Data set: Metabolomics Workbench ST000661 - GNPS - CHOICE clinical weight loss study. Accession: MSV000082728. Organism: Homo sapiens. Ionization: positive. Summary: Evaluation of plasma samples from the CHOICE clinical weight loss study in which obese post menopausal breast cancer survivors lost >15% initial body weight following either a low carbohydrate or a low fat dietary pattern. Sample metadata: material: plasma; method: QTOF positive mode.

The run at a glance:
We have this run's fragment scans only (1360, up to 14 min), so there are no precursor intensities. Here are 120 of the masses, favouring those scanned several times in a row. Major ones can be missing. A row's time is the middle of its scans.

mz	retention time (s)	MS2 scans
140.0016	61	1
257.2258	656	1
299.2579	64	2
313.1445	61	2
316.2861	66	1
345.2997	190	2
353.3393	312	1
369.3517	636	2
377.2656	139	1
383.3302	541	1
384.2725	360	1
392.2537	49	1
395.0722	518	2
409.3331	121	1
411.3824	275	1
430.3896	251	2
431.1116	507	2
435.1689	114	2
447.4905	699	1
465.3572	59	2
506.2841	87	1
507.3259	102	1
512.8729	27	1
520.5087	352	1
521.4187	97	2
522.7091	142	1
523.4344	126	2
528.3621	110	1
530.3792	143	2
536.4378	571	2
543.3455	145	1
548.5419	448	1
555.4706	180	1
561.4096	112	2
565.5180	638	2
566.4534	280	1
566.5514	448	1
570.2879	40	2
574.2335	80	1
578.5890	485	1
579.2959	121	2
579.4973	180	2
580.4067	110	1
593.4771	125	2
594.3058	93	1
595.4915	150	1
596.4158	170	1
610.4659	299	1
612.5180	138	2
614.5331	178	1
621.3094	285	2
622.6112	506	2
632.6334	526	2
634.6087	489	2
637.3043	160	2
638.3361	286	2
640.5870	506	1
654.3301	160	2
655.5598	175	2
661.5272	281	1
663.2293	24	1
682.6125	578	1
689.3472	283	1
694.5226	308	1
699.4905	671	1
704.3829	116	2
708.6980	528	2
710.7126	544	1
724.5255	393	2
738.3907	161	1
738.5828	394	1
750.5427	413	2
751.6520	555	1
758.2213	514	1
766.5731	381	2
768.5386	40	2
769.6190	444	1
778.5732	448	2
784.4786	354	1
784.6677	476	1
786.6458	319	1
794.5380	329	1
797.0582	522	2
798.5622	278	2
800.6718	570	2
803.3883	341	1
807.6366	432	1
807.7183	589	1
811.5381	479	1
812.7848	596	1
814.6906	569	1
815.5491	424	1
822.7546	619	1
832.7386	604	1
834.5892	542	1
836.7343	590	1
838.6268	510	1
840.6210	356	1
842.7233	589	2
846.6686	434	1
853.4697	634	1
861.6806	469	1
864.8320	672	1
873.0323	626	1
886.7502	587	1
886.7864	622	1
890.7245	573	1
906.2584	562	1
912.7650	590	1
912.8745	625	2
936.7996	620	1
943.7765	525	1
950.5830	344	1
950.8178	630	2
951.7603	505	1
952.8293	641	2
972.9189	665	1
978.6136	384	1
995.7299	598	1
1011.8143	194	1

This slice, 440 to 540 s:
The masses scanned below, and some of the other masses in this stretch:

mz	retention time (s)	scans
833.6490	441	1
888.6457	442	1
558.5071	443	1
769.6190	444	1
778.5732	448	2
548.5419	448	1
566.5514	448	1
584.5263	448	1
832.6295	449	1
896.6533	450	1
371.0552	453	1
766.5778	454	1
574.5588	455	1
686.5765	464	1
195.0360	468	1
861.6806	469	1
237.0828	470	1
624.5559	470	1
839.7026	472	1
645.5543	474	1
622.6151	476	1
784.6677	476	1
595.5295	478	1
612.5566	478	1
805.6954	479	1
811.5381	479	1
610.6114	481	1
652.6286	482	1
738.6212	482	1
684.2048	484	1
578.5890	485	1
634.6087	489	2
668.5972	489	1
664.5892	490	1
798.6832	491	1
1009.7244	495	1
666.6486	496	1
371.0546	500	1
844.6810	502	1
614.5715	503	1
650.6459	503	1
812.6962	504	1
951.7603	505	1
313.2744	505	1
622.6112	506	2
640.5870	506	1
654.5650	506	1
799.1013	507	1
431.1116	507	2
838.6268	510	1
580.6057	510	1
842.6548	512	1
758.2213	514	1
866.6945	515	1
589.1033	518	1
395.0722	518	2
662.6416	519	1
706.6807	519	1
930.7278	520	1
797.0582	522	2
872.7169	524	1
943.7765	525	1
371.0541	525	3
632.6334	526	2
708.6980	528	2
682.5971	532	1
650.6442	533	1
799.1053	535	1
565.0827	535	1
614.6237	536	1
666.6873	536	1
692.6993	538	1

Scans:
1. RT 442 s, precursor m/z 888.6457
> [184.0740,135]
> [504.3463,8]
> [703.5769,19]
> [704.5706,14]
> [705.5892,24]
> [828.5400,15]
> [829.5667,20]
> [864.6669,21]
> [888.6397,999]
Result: phosphatidylcholine; PC 44:7; C52H90NO8P; [M+H]+.
Peaks:
  m/z 888.6397 C52H91NO8P+ (precursor)
  m/z 504.3463 C26H51NO6P+
  m/z 184.0740 C5H15NO4P+

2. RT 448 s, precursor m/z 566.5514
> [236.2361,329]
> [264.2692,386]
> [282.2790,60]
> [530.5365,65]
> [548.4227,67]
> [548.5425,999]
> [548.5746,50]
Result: Cer 36:1;O2, C36H71NO3, [M+H]+; ceramide by its class-specific fragments.
Peaks:
  m/z 548.5425 C36H70NO2+ (H2O lost)
  m/z 282.2790 C18H36NO+
  m/z 264.2692 C18H34N+

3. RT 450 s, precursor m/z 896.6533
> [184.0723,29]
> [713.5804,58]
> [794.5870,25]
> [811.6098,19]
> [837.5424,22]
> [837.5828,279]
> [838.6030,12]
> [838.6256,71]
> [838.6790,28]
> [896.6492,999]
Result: Ion formula probably C52H92NNaO7P+. This scan alone may not settle the call.

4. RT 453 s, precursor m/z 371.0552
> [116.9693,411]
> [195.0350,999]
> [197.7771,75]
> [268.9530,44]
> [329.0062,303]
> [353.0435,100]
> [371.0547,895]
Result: Likely metal adduct ion.

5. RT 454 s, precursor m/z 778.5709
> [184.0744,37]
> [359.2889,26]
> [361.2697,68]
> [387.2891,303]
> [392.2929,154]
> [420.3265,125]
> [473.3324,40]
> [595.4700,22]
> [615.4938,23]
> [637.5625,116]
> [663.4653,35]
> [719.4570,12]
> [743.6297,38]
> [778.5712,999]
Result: No formula scored well. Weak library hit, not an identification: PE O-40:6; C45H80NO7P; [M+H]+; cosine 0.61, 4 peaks.

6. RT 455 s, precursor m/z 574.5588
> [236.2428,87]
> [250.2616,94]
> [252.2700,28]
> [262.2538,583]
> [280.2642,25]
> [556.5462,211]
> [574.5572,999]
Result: Likely formula C38H73NO3 ([M+H-H2O]+, ion C38H72NO2+). Likely class: Fatty Acyls.
Peaks:
  m/z 574.5572 C38H72NO2+ (precursor)
  m/z 556.5462 C38H70NO+ (H2O lost)
  m/z 280.2642 C18H34NO+
  m/z 262.2538 C18H32N+
  m/z 252.2700 C17H34N+

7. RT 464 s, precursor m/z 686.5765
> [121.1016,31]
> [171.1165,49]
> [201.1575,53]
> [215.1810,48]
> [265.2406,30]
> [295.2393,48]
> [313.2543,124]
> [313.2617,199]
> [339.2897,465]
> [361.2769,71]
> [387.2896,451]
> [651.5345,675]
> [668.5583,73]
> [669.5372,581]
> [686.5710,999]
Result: Composition C43H76NO5+; not identified further. Likely class: Glycerolipids.
Peaks:
  m/z 686.5710 C43H76NO5+ (precursor)
  m/z 651.5345 C43H71O4+ (H2O + NH3 lost)
  m/z 387.2896 C25H39O3+
  m/z 361.2769 C26H35N+•
  m/z 339.2897 C21H39O3+
  m/z 313.2543 C22H33O+
  m/z 171.1165 C13H15+
  m/z 121.1016 C9H13+

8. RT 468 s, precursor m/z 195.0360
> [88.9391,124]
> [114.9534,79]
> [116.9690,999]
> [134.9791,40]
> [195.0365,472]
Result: Likely inorganic or metal-containing ion.

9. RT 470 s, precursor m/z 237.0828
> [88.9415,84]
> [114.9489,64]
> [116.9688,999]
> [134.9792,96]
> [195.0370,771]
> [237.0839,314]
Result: Likely inorganic or metal-containing ion.

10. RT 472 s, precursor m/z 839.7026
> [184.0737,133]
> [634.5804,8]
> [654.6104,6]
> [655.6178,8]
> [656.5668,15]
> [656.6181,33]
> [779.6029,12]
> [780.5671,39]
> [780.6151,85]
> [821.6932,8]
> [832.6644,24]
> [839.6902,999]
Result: Lipid: SM 44:3;O2 (C49H95N2O6P, [M+H]+).
Peaks:
  m/z 821.6932 C49H94N2O5P+ (H2O lost)
  m/z 184.0737 C5H15NO4P+

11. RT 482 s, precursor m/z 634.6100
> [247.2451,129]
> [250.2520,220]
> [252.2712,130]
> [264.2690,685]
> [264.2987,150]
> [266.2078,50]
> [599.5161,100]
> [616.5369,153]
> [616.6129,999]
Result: Ion formula probably C41H80NO3+. This scan alone may not settle the call.

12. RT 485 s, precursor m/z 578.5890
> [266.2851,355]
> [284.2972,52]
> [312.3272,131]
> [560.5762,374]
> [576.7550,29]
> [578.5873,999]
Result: Composition C38H76NO2+; not identified further.
Peaks:
  m/z 578.5873 C38H76NO2+ (precursor)
  m/z 560.5762 C38H74NO+ (H2O lost)
  m/z 312.3272 C20H42NO+
  m/z 266.2851 C18H36N+

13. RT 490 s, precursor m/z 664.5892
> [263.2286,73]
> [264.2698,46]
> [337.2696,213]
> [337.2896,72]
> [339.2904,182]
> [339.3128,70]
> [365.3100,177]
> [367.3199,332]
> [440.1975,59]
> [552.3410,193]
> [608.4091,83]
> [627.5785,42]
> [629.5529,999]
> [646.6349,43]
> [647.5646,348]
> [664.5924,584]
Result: Likely formula C41H74O5 ([M+NH4]+, ion C41H78NO5+).
Peaks:
  m/z 664.5924 C41H78NO5+ (precursor)
  m/z 647.5646 C41H75O5+ (NH3 lost)
  m/z 629.5529 C41H73O4+ (H2O + NH3 lost)
  m/z 367.3199 C23H43O3+
  m/z 365.3100 C26H39N+•
  m/z 339.2904 C21H39O3+
  m/z 337.2896 C25H37+
  m/z 264.2698 C18H34N+

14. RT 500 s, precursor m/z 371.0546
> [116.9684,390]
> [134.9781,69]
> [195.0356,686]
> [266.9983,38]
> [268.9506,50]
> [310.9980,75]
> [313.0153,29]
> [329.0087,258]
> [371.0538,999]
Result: Likely metal adduct ion.

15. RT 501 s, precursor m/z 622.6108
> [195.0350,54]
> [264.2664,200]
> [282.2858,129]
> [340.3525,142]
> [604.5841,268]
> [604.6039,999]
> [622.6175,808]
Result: Likely formula C40H79NO3 ([M+H]+, ion C40H80NO3+). This scan alone may not settle the call.
Peaks:
  m/z 622.6175 C40H80NO3+ (precursor)
  m/z 604.6039 C40H78NO2+ (H2O lost)

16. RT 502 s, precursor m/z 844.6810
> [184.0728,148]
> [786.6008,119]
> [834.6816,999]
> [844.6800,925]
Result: Ion formula probably C48H95NO8P+. This scan alone may not settle the call.

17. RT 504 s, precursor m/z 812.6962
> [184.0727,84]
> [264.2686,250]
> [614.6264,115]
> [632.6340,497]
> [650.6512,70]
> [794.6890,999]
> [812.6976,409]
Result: Composition C48H94NO8+; not identified further. Likely class: Sphingolipids.
Peaks:
  m/z 812.6976 C48H94NO8+ (precursor)
  m/z 794.6890 C48H92NO7+ (H2O lost)
  m/z 632.6340 C42H82NO2+
  m/z 614.6264 C42H80NO+
  m/z 264.2686 C18H34N+

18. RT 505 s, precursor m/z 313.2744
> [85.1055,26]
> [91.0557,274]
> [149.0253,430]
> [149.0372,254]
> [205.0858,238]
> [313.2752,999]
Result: Ion formula probably C19H37O3+. Possibly formed in the source.

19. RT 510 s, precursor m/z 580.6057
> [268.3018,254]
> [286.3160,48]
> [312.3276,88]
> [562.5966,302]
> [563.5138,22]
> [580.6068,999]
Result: Ion formula probably C38H78NO2+. This scan alone may not settle the call.

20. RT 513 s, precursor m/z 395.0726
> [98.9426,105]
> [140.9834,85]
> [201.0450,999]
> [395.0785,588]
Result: Formula candidates: C17H19N2O5S2+, score 0.45. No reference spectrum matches.

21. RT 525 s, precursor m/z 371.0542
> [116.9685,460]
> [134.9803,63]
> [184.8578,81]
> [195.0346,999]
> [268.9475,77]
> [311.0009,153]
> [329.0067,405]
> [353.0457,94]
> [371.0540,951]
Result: Likely metal adduct ion.

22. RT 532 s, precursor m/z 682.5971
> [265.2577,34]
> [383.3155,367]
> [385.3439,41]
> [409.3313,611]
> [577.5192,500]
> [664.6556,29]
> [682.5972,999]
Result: Likely formula C41H76O6 ([M+NH4]+, ion C41H80NO6+). Likely class: Glycerolipids.
Peaks:
  m/z 682.5972 C41H80NO6+ (precursor)
  m/z 577.5192 C37H69O4+
  m/z 409.3313 C25H45O4+
  m/z 383.3155 C23H43O4+

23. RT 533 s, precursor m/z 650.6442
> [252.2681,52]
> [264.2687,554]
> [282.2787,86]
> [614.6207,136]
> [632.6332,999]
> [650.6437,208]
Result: Fragments are those of a ceramide. Mass fits Cer 18:1;O2/24:0, C42H83NO3, as [M+H]+.
Peaks:
  m/z 650.6437 C42H84NO3+ (precursor)
  m/z 632.6332 C42H82NO2+ (H2O lost)
  m/z 282.2787 C18H36NO+
  m/z 264.2687 C18H34N+
  m/z 252.2681 C17H34N+

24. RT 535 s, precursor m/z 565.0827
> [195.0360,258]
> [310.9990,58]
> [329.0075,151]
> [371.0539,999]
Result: Formula candidates: C27H22N2O8PS+, score 0.12. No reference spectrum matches.

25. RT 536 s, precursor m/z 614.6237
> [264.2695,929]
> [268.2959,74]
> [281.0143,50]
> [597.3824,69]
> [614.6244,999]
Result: Elutes with scan 23, and the two masses fit one molecule, C42H83NO3, as [M+H]+ there and [M+H-2H2O]+ here. That would make the ion C42H80NO+.
Peaks:
  m/z 614.6244 C42H80NO+ (precursor)
  m/z 264.2695 C18H34N+

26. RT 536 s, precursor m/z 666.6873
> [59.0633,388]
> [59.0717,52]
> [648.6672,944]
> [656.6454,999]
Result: Likely inorganic or metal-containing ion.

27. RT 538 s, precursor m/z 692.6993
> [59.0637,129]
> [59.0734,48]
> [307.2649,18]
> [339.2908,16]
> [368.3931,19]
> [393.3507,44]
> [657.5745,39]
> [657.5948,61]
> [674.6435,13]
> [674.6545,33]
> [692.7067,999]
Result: Likely inorganic or metal-containing ion. This scan alone may not settle the call.

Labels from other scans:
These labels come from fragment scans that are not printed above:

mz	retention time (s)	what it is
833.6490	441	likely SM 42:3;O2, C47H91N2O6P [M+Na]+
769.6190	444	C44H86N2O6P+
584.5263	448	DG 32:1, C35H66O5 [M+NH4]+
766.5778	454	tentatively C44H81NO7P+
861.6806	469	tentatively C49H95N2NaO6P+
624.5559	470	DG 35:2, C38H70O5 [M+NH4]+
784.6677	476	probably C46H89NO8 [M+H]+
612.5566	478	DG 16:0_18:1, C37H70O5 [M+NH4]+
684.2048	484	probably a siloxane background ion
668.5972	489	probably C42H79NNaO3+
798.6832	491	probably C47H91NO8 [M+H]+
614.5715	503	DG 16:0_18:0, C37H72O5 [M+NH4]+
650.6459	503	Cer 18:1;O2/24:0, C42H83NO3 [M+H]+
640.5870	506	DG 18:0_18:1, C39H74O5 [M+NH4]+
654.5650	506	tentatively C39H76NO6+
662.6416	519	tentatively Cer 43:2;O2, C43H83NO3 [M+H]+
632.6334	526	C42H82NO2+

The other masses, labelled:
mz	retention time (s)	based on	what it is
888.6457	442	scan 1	PC 44:7, C52H90NO8P [M+H]+
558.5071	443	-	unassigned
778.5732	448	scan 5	unassigned
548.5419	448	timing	probably [M+H-H2O]+ of the molecule that gives 566.5514 (Cer 36:1;O2)
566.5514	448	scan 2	Cer 36:1;O2, C36H71NO3 [M+H]+
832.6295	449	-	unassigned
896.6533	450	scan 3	tentatively C52H92NNaO7P+
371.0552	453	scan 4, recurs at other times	probably a metal adduct ion (perhaps background, or a peak's tail)
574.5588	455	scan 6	probably C38H73NO3 [M+H-H2O]+
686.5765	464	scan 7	C43H76NO5+
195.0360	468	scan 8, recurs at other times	probably an inorganic or metal-containing ion (perhaps background, or a peak's tail)
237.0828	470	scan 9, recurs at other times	probably an inorganic or metal-containing ion (perhaps background, or a peak's tail)
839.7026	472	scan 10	SM 44:3;O2, C49H95N2O6P [M+H]+
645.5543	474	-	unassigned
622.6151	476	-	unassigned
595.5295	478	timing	probably [M+H]+ of the molecule that gives 612.5566 (DG 16:0_18:1)
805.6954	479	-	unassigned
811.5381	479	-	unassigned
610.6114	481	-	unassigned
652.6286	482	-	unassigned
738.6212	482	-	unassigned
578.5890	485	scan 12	C38H76NO2+
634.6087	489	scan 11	tentatively C41H80NO3+
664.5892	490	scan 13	probably C41H74O5 [M+NH4]+
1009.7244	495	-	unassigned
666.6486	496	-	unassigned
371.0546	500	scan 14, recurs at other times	probably a metal adduct ion (perhaps background, or a peak's tail)
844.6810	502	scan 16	tentatively C48H95NO8P+
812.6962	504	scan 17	C48H94NO8+
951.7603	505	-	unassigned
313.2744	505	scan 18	tentatively C19H37O3+
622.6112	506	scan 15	probably C40H79NO3 [M+H]+
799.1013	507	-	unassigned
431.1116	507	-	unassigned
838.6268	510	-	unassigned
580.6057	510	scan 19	tentatively C38H78NO2+
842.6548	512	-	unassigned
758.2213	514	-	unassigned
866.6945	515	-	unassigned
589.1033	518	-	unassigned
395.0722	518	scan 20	unassigned
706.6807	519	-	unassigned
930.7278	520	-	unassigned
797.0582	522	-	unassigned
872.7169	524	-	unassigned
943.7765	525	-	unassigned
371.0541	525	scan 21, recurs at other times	probably a metal adduct ion (perhaps background, or a peak's tail)
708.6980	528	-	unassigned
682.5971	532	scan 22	probably C41H76O6 [M+NH4]+
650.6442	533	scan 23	Cer 18:1;O2/24:0, C42H83NO3 [M+H]+
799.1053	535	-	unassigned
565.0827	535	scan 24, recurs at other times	unassigned (perhaps background, or a peak's tail)
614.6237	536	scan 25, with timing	probably [M+H-2H2O]+ of the molecule that gives 650.6442 (Cer 18:1;O2/24:0)
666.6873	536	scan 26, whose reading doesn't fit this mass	unassigned
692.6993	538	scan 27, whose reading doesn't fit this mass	unassigned

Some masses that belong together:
- At 448 s, 2 masses probably come from one molecule, Cer 36:1;O2 (C36H71NO3): 566.5514 [M+H]+ and 548.5419 [M+H-H2O]+.
- At 478 s, 2 masses probably come from one molecule, DG 16:0_18:1 (C37H70O5): 612.5566 [M+NH4]+ and 595.5295 [M+H]+.
- At 533 s, 2 masses probably come from one molecule, Cer 18:1;O2/24:0 (C42H83NO3): 650.6442 [M+H]+ and 614.6237 [M+H-2H2O]+.